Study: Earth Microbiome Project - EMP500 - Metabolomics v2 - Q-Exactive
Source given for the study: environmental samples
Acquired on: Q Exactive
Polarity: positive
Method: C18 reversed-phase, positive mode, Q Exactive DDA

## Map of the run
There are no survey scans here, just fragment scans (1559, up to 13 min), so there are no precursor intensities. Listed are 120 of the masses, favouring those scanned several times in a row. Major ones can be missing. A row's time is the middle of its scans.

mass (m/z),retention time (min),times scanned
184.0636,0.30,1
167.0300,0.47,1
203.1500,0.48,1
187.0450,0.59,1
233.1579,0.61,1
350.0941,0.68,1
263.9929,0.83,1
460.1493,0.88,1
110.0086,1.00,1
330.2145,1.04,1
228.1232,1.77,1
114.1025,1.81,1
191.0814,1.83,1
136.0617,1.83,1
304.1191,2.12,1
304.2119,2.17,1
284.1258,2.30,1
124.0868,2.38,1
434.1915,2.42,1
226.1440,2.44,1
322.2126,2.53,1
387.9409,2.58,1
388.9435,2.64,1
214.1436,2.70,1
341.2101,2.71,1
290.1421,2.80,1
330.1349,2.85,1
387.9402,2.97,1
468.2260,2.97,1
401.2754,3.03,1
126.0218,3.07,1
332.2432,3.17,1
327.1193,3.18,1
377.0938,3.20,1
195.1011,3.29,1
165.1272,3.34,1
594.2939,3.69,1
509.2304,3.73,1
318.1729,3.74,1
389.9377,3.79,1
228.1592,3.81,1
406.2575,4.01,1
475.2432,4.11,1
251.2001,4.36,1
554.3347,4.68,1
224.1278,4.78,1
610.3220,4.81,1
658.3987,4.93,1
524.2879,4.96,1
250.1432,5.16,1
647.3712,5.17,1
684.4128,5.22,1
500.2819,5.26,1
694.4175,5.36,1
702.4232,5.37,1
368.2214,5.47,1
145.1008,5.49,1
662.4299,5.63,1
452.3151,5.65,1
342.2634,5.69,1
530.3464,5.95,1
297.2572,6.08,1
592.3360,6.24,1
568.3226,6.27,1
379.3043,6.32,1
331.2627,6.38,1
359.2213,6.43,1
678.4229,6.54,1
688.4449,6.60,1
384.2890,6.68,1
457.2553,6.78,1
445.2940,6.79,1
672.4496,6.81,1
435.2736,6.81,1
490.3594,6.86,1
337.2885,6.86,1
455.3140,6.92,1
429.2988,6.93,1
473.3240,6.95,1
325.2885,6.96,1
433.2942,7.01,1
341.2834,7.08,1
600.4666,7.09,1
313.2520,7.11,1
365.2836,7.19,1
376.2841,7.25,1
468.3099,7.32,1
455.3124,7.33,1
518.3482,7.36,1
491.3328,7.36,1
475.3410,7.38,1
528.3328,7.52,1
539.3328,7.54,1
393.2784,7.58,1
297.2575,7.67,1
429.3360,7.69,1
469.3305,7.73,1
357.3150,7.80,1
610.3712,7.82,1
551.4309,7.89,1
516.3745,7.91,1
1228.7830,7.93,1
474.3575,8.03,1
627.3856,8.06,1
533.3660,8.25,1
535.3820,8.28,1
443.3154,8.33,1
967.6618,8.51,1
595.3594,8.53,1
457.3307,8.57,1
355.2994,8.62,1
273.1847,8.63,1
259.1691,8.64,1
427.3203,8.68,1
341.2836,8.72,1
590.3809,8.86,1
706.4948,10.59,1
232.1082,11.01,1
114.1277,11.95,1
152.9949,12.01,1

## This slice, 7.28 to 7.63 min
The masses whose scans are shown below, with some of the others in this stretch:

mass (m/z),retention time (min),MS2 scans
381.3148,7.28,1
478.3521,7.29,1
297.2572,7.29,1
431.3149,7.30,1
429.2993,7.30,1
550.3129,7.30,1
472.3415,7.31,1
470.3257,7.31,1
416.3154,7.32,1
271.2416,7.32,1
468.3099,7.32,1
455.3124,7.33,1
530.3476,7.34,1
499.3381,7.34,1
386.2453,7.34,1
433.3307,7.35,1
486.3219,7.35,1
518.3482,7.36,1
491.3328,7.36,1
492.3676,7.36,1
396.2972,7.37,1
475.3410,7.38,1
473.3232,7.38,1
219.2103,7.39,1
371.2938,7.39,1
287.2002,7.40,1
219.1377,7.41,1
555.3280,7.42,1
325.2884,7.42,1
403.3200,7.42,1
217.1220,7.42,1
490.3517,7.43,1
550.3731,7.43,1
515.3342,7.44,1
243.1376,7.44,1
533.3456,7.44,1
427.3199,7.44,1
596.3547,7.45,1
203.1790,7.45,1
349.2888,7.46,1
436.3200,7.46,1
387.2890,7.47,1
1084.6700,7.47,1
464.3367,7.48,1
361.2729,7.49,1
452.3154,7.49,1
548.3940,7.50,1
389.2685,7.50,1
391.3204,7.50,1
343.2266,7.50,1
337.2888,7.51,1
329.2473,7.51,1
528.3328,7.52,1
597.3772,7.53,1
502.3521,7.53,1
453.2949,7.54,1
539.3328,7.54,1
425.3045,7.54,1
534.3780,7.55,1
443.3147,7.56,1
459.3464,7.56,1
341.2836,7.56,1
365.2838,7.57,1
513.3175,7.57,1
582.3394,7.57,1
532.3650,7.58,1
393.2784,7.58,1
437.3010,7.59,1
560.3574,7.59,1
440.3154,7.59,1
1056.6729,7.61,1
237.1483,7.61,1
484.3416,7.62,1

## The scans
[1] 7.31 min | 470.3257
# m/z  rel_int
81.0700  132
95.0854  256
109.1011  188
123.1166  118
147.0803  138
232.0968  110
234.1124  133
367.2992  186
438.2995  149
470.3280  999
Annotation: Tentative composition C29H44NO4+. (p = 0.83).
Peak formulas, by exact mass: 81.0700: C6H9+; 95.0854: C7H11+; 109.1011: C8H13+; 147.0803: C10H11O+; 232.0968: C13H14NO3+; 234.1124: C13H16NO3+; 367.2992: C26H39O+; 438.2995: C28H40NO3+ loss of CH4O; 470.3280: C29H44NO4+ (precursor)

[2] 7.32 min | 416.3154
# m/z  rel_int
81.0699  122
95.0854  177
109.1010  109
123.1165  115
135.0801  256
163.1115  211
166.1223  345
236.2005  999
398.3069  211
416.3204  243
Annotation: Ion formula C26H42NO3+; adduct and structure open. (p = 0.95).
Peak formulas, by exact mass: 81.0699: C6H9+; 95.0854: C7H11+; 109.1010: C8H13+; 135.0801: C9H11O+; 163.1115: C11H15O+; 166.1223: C10H16NO+; 236.2005: C15H26NO+

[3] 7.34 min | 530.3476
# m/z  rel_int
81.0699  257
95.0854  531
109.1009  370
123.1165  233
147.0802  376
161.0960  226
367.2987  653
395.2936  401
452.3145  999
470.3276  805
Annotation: C31H48NO6+; most likely C31H47NO6 as [M+H]+. No structure assigned. (p = 0.94).
Peak formulas, by exact mass: 81.0699: C6H9+; 95.0854: C7H11+; 109.1009: C8H13+; 147.0802: C10H11O+; 161.0960: C11H13O+; 367.2987: C26H39O+; 395.2936: C27H39O2+; 452.3145: C29H42NO3+ loss of C2H6O3; 470.3276: C29H44NO4+ loss of C2H4O2

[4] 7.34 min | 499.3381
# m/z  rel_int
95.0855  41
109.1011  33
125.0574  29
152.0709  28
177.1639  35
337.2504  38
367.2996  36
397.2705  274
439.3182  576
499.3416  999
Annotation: C29H48NaO5+; most likely C29H48O5 as [M+Na]+. No structure assigned. (p = 0.93).
Peak formulas, by exact mass: 95.0855: C7H11+; 109.1011: C8H13+; 125.0574: C5H10NaO2+; 177.1639: C13H21+; 337.2504: C22H34NaO+; 367.2996: C26H39O+; 397.2705: C24H38NaO3+; 439.3182: C27H44NaO3+ loss of C2H4O2; 499.3416: C29H48NaO5+ (precursor)

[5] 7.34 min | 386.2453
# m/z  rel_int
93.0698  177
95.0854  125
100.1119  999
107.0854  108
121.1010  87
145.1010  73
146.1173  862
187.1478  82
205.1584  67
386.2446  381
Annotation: Tentative composition C25H33NNaO+. Another ion of the same compound would help confirm this. (p = 0.86).
Peak formulas, by exact mass: 93.0698: C7H9+; 95.0854: C7H11+; 100.1119: C6H14N+; 107.0854: C8H11+; 145.1010: C11H13+; 187.1478: C14H19+; 205.1584: C14H21O+; 386.2446: C25H33NNaO+ (precursor)

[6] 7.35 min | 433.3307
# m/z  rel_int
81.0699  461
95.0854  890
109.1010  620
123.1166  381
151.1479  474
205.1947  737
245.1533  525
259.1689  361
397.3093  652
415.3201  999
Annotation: Ion formula C27H45O4+; adduct and structure open. (p = 1.00). Likely class: Steroids and steroid derivatives.
Peak formulas, by exact mass: 81.0699: C6H9+; 95.0854: C7H11+; 109.1010: C8H13+; 151.1479: C11H19+; 205.1947: C15H25+; 245.1533: C16H21O2+; 259.1689: C17H23O2+; 397.3093: C27H41O2+ loss of 2 H2O; 415.3201: C27H43O3+ loss of H2O

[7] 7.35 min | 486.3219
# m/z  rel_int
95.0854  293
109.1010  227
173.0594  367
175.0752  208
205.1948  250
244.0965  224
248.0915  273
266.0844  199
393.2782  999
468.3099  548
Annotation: Ion formula C29H44NO5+; adduct and structure open. (p = 0.99).
Peak formulas, by exact mass: 95.0854: C7H11+; 109.1010: C8H13+; 173.0594: C11H9O2+; 175.0752: C11H11O2+; 205.1948: C15H25+; 244.0965: C14H14NO3+; 248.0915: C13H14NO4+; 393.2782: C27H37O2+ loss of C2H7NO3; 468.3099: C29H42NO4+ loss of H2O

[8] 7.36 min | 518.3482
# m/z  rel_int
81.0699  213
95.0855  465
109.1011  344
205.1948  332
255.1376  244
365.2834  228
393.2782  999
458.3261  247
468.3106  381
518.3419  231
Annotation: Tentative composition C30H48NO6+. (p = 0.81).
Peak formulas, by exact mass: 81.0699: C6H9+; 95.0855: C7H11+; 109.1011: C8H13+; 205.1948: C15H25+; 255.1376: C17H19O2+; 365.2834: C26H37O+; 393.2782: C27H37O2+; 458.3261: C28H44NO4+ loss of C2H4O2; 468.3106: C29H42NO4+; 518.3419: C30H48NO6+ (precursor)

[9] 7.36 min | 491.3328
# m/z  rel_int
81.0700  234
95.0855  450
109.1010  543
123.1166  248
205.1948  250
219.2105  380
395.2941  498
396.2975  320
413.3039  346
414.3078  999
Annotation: Small ions: 109.1010 C8H13+, 95.0855 C7H11+, 81.0700 C6H9+.

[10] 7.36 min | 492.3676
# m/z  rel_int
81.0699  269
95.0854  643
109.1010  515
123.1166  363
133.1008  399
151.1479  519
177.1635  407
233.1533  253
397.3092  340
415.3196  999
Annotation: Ion formula C29H50NO5+; adduct and structure open. (p = 1.00).
Peak formulas, by exact mass: 81.0699: C6H9+; 95.0854: C7H11+; 109.1010: C8H13+; 151.1479: C11H19+; 177.1635: C13H21+; 233.1533: C15H21O2+; 397.3092: C27H41O2+; 415.3196: C27H43O3+ loss of C2H7NO2

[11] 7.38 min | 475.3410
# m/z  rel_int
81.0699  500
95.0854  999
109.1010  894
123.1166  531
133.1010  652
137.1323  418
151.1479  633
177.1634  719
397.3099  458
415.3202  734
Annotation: Ion formula C29H47O5+; adduct and structure open. (p = 1.00).
Peak formulas, by exact mass: 81.0699: C6H9+; 95.0854: C7H11+; 109.1010: C8H13+; 137.1323: C10H17+; 151.1479: C11H19+; 177.1634: C13H21+; 397.3099: C27H41O2+ loss of C2H6O3; 415.3202: C27H43O3+ loss of C2H4O2

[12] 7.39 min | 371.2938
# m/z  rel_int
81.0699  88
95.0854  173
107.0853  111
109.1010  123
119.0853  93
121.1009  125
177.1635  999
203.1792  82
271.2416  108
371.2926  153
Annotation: Ion formula C25H39O2+; adduct and structure open. (p = 1.00).
Peak formulas, by exact mass: 81.0699: C6H9+; 95.0854: C7H11+; 107.0853: C8H11+; 109.1010: C8H13+; 119.0853: C9H11+; 177.1635: C13H21+; 203.1792: C15H23+; 271.2416: C20H31+; 371.2926: C25H39O2+ (precursor)

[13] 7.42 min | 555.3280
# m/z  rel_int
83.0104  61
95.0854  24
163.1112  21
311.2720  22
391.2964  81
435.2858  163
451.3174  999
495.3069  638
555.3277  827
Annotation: C31H48NaO7+; most likely C31H48O7 as [M+Na]+. No structure assigned. (p = 0.99). Likely class: Steroids and steroid derivatives.
Peak formulas, by exact mass: 83.0104: C2H4NaO2+; 391.2964: C26H40NaO+; 435.2858: C27H40NaO3+; 451.3174: C28H44NaO3+; 495.3069: C29H44NaO5+ loss of C2H4O2; 555.3277: C31H48NaO7+ (precursor)

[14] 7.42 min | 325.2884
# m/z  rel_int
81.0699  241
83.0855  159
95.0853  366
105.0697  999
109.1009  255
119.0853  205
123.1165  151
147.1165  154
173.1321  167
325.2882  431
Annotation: Ion formula C24H37+; adduct and structure open. (p = 0.94).
Peak formulas, by exact mass: 81.0699: C6H9+; 83.0855: C6H11+; 95.0853: C7H11+; 105.0697: C8H9+; 109.1009: C8H13+; 119.0853: C9H11+; 147.1165: C11H15+; 173.1321: C13H17+; 325.2882: C24H37+ (precursor)

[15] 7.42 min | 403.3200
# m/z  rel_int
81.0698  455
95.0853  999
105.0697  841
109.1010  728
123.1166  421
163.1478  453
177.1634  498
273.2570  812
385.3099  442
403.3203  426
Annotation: Ion formula C26H43O3+; adduct and structure open. (p = 1.00).
Peak formulas, by exact mass: 81.0698: C6H9+; 95.0853: C7H11+; 105.0697: C8H9+; 109.1010: C8H13+; 163.1478: C12H19+; 177.1634: C13H21+; 273.2570: C20H33+; 385.3099: C26H41O2+ loss of H2O; 403.3203: C26H43O3+ (precursor)

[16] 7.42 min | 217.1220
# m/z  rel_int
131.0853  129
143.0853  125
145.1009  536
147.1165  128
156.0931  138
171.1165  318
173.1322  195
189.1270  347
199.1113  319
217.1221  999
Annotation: Ion formula C14H17O2+; adduct and structure open. (p = 1.00).
Peak formulas, by exact mass: 131.0853: C10H11+ loss of C4H6O2; 143.0853: C11H11+ loss of C3H6O2; 145.1009: C11H13+ loss of C3H4O2; 147.1165: C11H15+ loss of C3H2O2; 156.0931: C12H12+•; 171.1165: C13H15+ loss of CH2O2; 173.1322: C13H17+ loss of CO2; 189.1270: C13H17O+ loss of CO; 199.1113: C14H15O+ loss of H2O; 217.1221: C14H17O2+ (precursor)

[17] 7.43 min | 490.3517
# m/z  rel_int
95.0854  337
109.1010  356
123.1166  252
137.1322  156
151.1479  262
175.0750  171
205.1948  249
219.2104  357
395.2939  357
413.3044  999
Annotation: Ion formula C29H48NO5+; adduct and structure open. (p = 1.00). Likely class: Prenol lipids.
Peak formulas, by exact mass: 95.0854: C7H11+; 109.1010: C8H13+; 137.1322: C10H17+; 151.1479: C11H19+; 175.0750: C11H11O2+; 205.1948: C15H25+; 219.2104: C16H27+; 395.2939: C27H39O2+; 413.3044: C27H41O3+ loss of C2H7NO2

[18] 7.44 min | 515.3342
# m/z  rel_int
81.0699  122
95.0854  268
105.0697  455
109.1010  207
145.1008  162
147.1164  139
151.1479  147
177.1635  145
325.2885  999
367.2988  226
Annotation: Ion formula C31H47O6+; adduct and structure open. (p = 1.00).
Peak formulas, by exact mass: 81.0699: C6H9+; 95.0854: C7H11+; 105.0697: C8H9+; 109.1010: C8H13+; 145.1008: C11H13+; 147.1164: C11H15+; 151.1479: C11H19+; 177.1635: C13H21+; 325.2885: C24H37+; 367.2988: C26H39O+

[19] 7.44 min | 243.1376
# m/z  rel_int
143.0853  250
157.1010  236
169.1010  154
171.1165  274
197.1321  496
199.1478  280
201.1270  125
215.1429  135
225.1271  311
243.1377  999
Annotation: Ion formula C16H19O2+; adduct and structure open. (p = 1.00).
Peak formulas, by exact mass: 143.0853: C11H11+; 157.1010: C12H13+ loss of C4H6O2; 169.1010: C13H13+ loss of C3H6O2; 171.1165: C13H15+ loss of C3H4O2; 197.1321: C15H17+ loss of CH2O2; 199.1478: C15H19+ loss of CO2; 201.1270: C14H17O+ loss of C2H2O; 215.1429: C15H19O+ loss of CO; 225.1271: C16H17O+ loss of H2O; 243.1377: C16H19O2+ (precursor)

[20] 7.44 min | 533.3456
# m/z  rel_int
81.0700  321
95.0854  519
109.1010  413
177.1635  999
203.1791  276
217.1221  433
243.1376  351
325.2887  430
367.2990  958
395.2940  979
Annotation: Elutes with scan 13, and the two masses fit one molecule, C31H48O7, as [M+Na]+ there and [M+H]+ here. That would make the ion C31H49O7+.
Peak formulas, by exact mass: 81.0700: C6H9+; 95.0854: C7H11+; 109.1010: C8H13+; 177.1635: C13H21+; 203.1791: C15H23+; 217.1221: C14H17O2+; 243.1376: C16H19O2+; 325.2887: C24H37+; 367.2990: C26H39O+; 395.2940: C27H39O2+

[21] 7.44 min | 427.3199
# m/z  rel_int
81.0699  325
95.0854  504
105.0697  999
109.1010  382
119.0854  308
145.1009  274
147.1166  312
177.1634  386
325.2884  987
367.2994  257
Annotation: Level 3: related to the [M+H-H2O]+ ion of 3-O-acetyl-11-hydroxy-beta-boswellic acid, CC(=O)OC1CCC2(C)C(CCC3(C)C2C(O)C=C2C4C(C)C(C)CCC4(C)CCC23C)C1(C)C(=O)O, with -C4H6O (-70.0419 Da). Ion formula C28H43O3+. The formula is firmer than the structure.
Peak formulas, by exact mass: 81.0699: C6H9+; 95.0854: C7H11+; 105.0697: C8H9+; 109.1010: C8H13+; 119.0854: C9H11+; 145.1009: C11H13+; 147.1166: C11H15+; 367.2994: C26H39O+ loss of C2H4O2

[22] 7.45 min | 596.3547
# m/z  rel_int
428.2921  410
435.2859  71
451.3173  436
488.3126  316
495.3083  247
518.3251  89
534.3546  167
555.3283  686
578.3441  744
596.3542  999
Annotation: Tentative composition C33H51NNaO7+. (p = 0.51).
Peak formulas, by exact mass: 428.2921: C28H39NNaO+; 435.2859: C27H40NaO3+; 451.3173: C28H44NaO3+; 488.3126: C30H43NNaO3+; 534.3546: C32H49NNaO4+ loss of CH2O3; 555.3283: C31H48NaO7+ loss of C2H3N; 578.3441: C33H49NNaO6+ loss of H2O; 596.3542: C33H51NNaO7+ (precursor)

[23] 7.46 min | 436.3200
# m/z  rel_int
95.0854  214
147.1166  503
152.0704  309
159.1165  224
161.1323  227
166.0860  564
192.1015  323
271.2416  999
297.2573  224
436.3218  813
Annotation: Tentative composition C29H42NO2+. Another ion of the same compound would help confirm this. (p = 0.80).
Peak formulas, by exact mass: 95.0854: C7H11+; 147.1166: C11H15+; 152.0704: C8H10NO2+; 159.1165: C12H15+; 161.1323: C12H17+; 166.0860: C9H12NO2+; 192.1015: C11H14NO2+; 271.2416: C20H31+; 297.2573: C22H33+; 436.3218: C29H42NO2+ (precursor)

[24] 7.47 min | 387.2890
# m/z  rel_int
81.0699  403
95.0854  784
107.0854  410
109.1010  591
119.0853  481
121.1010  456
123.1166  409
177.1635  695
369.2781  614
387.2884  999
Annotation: Ion formula C25H39O3+; adduct and structure open. (p = 1.00). Likely class: Prenol lipids.
Peak formulas, by exact mass: 81.0699: C6H9+; 95.0854: C7H11+; 107.0854: C8H11+; 109.1010: C8H13+; 119.0853: C9H11+; 177.1635: C13H21+; 369.2781: C25H37O2+ loss of H2O; 387.2884: C25H39O3+ (precursor)

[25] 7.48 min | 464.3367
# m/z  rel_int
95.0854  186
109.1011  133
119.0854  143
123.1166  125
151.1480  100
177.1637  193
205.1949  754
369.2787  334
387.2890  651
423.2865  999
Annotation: C27H46NO5+; most likely C27H42O5 as [M+NH4]+. No structure assigned. (p = 0.99).
Peak formulas, by exact mass: 95.0854: C7H11+; 109.1011: C8H13+; 119.0854: C9H11+; 151.1480: C11H19+; 177.1637: C13H21+; 205.1949: C15H25+; 369.2787: C25H37O2+; 387.2890: C25H39O3+ loss of C2H7NO2

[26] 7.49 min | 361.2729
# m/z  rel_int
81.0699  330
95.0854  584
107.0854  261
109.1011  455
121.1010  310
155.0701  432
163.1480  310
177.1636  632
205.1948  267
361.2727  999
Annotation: Ion formula C23H37O3+; adduct and structure open. (p = 1.00).
Peak formulas, by exact mass: 81.0699: C6H9+; 95.0854: C7H11+; 107.0854: C8H11+; 109.1011: C8H13+; 155.0701: C8H11O3+; 163.1480: C12H19+; 177.1636: C13H21+; 205.1948: C15H25+; 361.2727: C23H37O3+ (precursor)

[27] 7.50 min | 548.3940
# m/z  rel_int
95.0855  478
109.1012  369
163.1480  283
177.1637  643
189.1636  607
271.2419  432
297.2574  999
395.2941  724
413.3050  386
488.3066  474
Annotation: Tentative composition C32H54NO6+. (p = 0.59).
Possible structures for C32H50O6 [M+NH4]+ (probability): CC(=O)OC1CCC2(C)C(CCC3(C)C2CCC2C4C(C(C)C(=O)O)CCC4(C(=O)O)CCC23C)C1(C)C: 0.15; Phyllactone A, CCC(O)CC(=O)OC1CC2C3(C)CCCC(C)(CC)C3CCC2(C)C2CC(O)C3=C(C(=O)OC3C)C12C: 0.10; CC(=O)OCC1(C2CCC3(C(=O)O)CCC4(C)C(CCC5C6(C)CCC(O)C(C)(C)C6CCC54C)C23)CO1: 0.03; none of these: 0.72
Peak formulas, by exact mass: 95.0855: C7H11+; 109.1012: C8H13+; 163.1480: C12H19+; 177.1637: C13H21+; 189.1636: C14H21+; 271.2419: C20H31+; 297.2574: C22H33+; 413.3050: C27H41O3+

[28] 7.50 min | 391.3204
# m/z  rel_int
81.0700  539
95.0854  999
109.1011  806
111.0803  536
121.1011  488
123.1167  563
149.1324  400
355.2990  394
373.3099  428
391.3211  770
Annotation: Ion formula C25H43O3+; adduct and structure open. (p = 0.99).
Peak formulas, by exact mass: 81.0700: C6H9+; 95.0854: C7H11+; 109.1011: C8H13+; 111.0803: C7H11O+; 149.1324: C11H17+; 355.2990: C25H39O+ loss of 2 H2O; 373.3099: C25H41O2+ loss of H2O; 391.3211: C25H43O3+ (precursor)

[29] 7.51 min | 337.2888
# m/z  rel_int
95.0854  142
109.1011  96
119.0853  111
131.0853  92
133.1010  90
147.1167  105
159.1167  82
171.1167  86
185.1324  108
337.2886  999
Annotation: Tentative composition C25H37+. (p = 0.53).
Peak formulas, by exact mass: 95.0854: C7H11+; 109.1011: C8H13+; 119.0853: C9H11+; 131.0853: C10H11+; 147.1167: C11H15+; 159.1167: C12H15+; 171.1167: C13H15+; 185.1324: C14H17+; 337.2886: C25H37+ (precursor)

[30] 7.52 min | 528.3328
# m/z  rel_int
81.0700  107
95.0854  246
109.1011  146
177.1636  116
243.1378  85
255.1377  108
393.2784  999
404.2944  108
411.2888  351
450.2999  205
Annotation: C31H46NO6+; most likely C31H45NO6 as [M+H]+. No structure assigned. (p = 0.88).
Peak formulas, by exact mass: 81.0700: C6H9+; 95.0854: C7H11+; 109.1011: C8H13+; 177.1636: C13H21+; 243.1378: C16H19O2+; 255.1377: C17H19O2+; 393.2784: C27H37O2+; 404.2944: C28H38NO+; 411.2888: C27H39O3+; 450.2999: C29H40NO3+ loss of C2H6O3

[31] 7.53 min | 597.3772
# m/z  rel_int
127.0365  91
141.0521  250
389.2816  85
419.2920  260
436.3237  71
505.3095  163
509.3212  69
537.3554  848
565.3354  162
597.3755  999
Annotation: Precursor loses C2H4O2 to 537.3554.

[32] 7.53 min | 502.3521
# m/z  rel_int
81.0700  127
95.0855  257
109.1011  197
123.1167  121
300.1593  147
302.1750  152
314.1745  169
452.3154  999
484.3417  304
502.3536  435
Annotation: Ion formula C30H48NO5+; adduct and structure open. (p = 1.00).
Peak formulas, by exact mass: 81.0700: C6H9+; 95.0855: C7H11+; 109.1011: C8H13+; 300.1593: C18H22NO3+; 302.1750: C18H24NO3+; 314.1745: C19H24NO3+; 452.3154: C29H42NO3+; 484.3417: C30H46NO4+ loss of H2O; 502.3536: C30H48NO5+ (precursor)

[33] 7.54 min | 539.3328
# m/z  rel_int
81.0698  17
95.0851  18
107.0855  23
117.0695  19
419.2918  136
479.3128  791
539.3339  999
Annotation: C31H48NaO6+; most likely C31H48O6 as [M+Na]+. No structure assigned. (p = 0.96).
Possible structures for C31H48O6 [M+Na]+ (probability): CC(=O)OC1CC2C3CCC4=CC(=O)CCC4(C)C3CC(OC(C)=O)C2(C)C1C(C)(O)CCCC(C)C: 0.13; CC(=O)OC1C=C2C(=O)CC3C(C(OC(C)=O)CC4(C)C(C(C)CCCC(C)(C)O)CCC34)C2(C)CC1: 0.04; none of these: 0.83
Peak formulas, by exact mass: 419.2918: C27H40NaO2+; 479.3128: C29H44NaO4+ loss of C2H4O2; 539.3339: C31H48NaO6+ (precursor)

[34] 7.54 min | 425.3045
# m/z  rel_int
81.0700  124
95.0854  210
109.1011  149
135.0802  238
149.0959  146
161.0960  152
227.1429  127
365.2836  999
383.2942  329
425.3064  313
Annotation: Ion formula C28H41O3+; adduct and structure open. (p = 0.99).
Peak formulas, by exact mass: 81.0700: C6H9+; 95.0854: C7H11+; 109.1011: C8H13+; 135.0802: C9H11O+; 149.0959: C10H13O+; 161.0960: C11H13O+; 227.1429: C16H19O+; 365.2836: C26H37O+ loss of C2H4O2; 383.2942: C26H39O2+ loss of C2H2O; 425.3064: C28H41O3+ (precursor)

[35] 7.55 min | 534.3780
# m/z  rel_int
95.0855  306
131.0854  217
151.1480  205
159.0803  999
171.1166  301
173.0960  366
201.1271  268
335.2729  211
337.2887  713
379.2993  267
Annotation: Appears at about the same time as scan 33, and the two masses fit one molecule, C31H48O6, as [M+Na]+ there and [M+NH4]+ here. The ion is then C31H52NO6+.
Peak formulas, by exact mass: 95.0855: C7H11+; 131.0854: C10H11+; 151.1480: C11H19+; 159.0803: C11H11O+; 171.1166: C13H15+; 173.0960: C12H13O+; 201.1271: C14H17O+; 337.2887: C25H37+

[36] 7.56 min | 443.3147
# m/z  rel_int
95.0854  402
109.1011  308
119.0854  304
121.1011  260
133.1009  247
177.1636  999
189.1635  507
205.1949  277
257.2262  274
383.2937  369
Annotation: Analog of 2a-Acetoxy-3,22-stictandione (CC(=O)OC1CC2(C)C(CCC3(C)C2CCC2C4(C)CCC(C)(C)C(=O)C4CCC23C)C(C)(C)C1=O); mass difference -56.0626, -C4H8. Formula C28H42O4, [M+H]+. The scaffold is a hypothesis.
Peak formulas, by exact mass: 95.0854: C7H11+; 109.1011: C8H13+; 119.0854: C9H11+; 177.1636: C13H21+; 189.1635: C14H21+; 383.2937: C26H39O2+ loss of C2H4O2

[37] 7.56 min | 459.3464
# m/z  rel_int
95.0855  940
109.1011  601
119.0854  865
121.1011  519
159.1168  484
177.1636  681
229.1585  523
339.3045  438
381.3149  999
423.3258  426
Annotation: C29H47O4+; most likely C29H46O4 as [M+H]+. No structure assigned. (p = 0.78). Likely class: Prenol lipids.
Peak formulas, by exact mass: 95.0855: C7H11+; 109.1011: C8H13+; 119.0854: C9H11+; 159.1168: C12H15+; 177.1636: C13H21+; 229.1585: C16H21O+; 339.3045: C25H39+; 381.3149: C27H41O+ loss of C2H6O3; 423.3258: C29H43O2+ loss of 2 H2O

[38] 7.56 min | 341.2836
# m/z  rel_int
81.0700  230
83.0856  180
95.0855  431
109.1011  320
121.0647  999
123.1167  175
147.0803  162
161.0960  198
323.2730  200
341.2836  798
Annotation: Ion formula C24H37O+; adduct and structure open. (p = 1.00).
Peak formulas, by exact mass: 81.0700: C6H9+; 83.0856: C6H11+; 95.0855: C7H11+; 109.1011: C8H13+; 121.0647: C8H9O+; 147.0803: C10H11O+; 161.0960: C11H13O+; 323.2730: C24H35+ loss of H2O; 341.2836: C24H37O+ (precursor)

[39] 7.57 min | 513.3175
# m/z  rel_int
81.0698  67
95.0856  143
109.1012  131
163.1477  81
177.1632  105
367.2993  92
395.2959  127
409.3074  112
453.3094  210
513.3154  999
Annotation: Small ions: 163.1477 C12H19+, 109.1012 C8H13+, 95.0856 C7H11+, 81.0698 C6H9+.

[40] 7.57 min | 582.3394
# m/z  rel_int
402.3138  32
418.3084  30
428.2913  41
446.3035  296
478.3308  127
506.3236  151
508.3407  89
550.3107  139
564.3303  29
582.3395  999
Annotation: Tentative composition C32H49NNaO7+. (p = 0.80).
Peak formulas, by exact mass: 428.2913: C28H39NNaO+; 478.3308: C31H44NO3+; 506.3236: C30H45NNaO4+ loss of C2H4O3; 564.3303: C32H47NNaO6+ loss of H2O; 582.3395: C32H49NNaO7+ (precursor)

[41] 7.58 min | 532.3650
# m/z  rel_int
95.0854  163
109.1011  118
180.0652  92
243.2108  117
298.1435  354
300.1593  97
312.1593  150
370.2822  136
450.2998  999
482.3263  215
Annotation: Small ions: 109.1011 C8H13+, 95.0854 C7H11+.

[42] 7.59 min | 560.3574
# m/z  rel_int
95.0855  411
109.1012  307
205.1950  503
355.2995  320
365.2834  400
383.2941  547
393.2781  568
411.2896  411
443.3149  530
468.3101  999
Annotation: C32H50NO7+; most likely C32H49NO7 as [M+H]+. No structure assigned. (p = 0.96).
Peak formulas, by exact mass: 95.0855: C7H11+; 109.1012: C8H13+; 205.1950: C15H25+; 355.2995: C25H39O+; 365.2834: C26H37O+; 383.2941: C26H39O2+; 393.2781: C27H37O2+; 411.2896: C27H39O3+; 443.3149: C28H43O4+; 468.3101: C29H42NO4+ loss of C3H8O3

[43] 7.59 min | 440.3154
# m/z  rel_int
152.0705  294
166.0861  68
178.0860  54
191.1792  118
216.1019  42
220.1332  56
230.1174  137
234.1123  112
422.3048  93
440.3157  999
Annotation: Ion formula C28H42NO3+; adduct and structure open. (p = 0.99).
Peak formulas, by exact mass: 152.0705: C8H10NO2+; 166.0861: C9H12NO2+; 178.0860: C10H12NO2+; 191.1792: C14H23+; 216.1019: C13H14NO2+; 220.1332: C13H18NO2+; 230.1174: C14H16NO2+; 234.1123: C13H16NO3+; 422.3048: C28H40NO2+ loss of H2O; 440.3157: C28H42NO3+ (precursor)

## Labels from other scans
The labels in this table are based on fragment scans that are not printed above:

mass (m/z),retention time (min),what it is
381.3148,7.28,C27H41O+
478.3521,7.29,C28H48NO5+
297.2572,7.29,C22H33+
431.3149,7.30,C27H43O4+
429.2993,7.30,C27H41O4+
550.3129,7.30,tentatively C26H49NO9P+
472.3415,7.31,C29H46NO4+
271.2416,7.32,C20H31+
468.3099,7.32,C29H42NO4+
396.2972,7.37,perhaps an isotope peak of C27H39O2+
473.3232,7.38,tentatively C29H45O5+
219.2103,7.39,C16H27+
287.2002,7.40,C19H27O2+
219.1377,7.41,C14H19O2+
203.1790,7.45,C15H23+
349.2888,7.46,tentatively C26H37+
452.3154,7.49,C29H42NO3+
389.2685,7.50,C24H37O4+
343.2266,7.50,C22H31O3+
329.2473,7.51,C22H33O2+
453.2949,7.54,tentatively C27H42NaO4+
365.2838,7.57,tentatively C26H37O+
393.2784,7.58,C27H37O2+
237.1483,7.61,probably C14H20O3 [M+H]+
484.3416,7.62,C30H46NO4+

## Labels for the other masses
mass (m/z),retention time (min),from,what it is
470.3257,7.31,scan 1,tentatively C29H44NO4+
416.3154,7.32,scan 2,C26H42NO3+
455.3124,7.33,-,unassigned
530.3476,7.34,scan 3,probably C31H47NO6 [M+H]+
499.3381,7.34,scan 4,probably C29H48O5 [M+Na]+
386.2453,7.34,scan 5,tentatively C25H33NNaO+
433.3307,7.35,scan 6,C27H45O4+
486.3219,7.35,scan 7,C29H44NO5+
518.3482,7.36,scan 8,tentatively C30H48NO6+
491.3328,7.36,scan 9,unassigned
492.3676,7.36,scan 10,C29H50NO5+
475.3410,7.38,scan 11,C29H47O5+
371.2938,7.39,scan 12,C25H39O2+
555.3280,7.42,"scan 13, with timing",probably [M+Na]+ of the molecule that gives 533.3456 (C31H48O7)
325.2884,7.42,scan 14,C24H37+
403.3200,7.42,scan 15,C26H43O3+
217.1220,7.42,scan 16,C14H17O2+
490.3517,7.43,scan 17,C29H48NO5+
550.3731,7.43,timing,probably [M+NH4]+ of the molecule that gives 533.3456 (C31H48O7)
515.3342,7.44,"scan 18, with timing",probably [M+H-H2O]+ of the molecule that gives 533.3456 (C31H48O7)
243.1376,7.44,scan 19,C16H19O2+
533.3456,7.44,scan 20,probably C31H48O7 [M+H]+
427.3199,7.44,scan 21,C28H43O3+
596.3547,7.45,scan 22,tentatively C33H51NNaO7+
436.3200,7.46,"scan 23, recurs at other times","tentatively C29H42NO2+ (perhaps background, or a peak's tail)"
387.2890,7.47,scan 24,C25H39O3+
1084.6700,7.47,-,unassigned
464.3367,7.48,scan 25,probably C27H42O5 [M+NH4]+
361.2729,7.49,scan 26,C23H37O3+
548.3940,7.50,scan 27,tentatively C32H54NO6+
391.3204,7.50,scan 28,C25H43O3+
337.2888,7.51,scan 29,tentatively C25H37+
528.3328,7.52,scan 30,probably C31H45NO6 [M+H]+
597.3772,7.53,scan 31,unassigned
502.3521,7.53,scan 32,C30H48NO5+
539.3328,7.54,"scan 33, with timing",probably [M+Na]+ of the molecule that gives 534.3780 (C31H48O6)
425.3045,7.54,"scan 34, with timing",probably [M+H-H2O]+ of the molecule that gives 443.3147 (C28H42O4)
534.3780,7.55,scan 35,probably C31H48O6 [M+NH4]+
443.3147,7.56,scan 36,probably C28H42O4 [M+H]+
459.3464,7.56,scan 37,probably C29H46O4 [M+H]+
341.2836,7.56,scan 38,C24H37O+
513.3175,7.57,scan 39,unassigned
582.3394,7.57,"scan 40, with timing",probably [M+Na]+ of the molecule that gives 560.3574 (C32H49NO7)
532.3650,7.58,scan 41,unassigned
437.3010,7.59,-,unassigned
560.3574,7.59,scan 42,probably C32H49NO7 [M+H]+
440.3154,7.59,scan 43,C28H42NO3+
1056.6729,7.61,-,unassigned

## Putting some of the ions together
- At 7.44 min, 4 masses probably come from one molecule, C31H48O7: 533.3456 [M+H]+, 555.3280 [M+Na]+, 550.3731 [M+NH4]+ and 515.3342 [M+H-H2O]+.
- At 7.55 min, 2 masses probably come from one molecule, C31H48O6: 534.3780 [M+NH4]+ and 539.3328 [M+Na]+.
- At 7.56 min, 2 masses probably come from one molecule, C28H42O4: 443.3147 [M+H]+ and 425.3045 [M+H-H2O]+.
- At 7.59 min, 2 masses probably come from one molecule, C32H49NO7: 560.3574 [M+H]+ and 582.3394 [M+Na]+.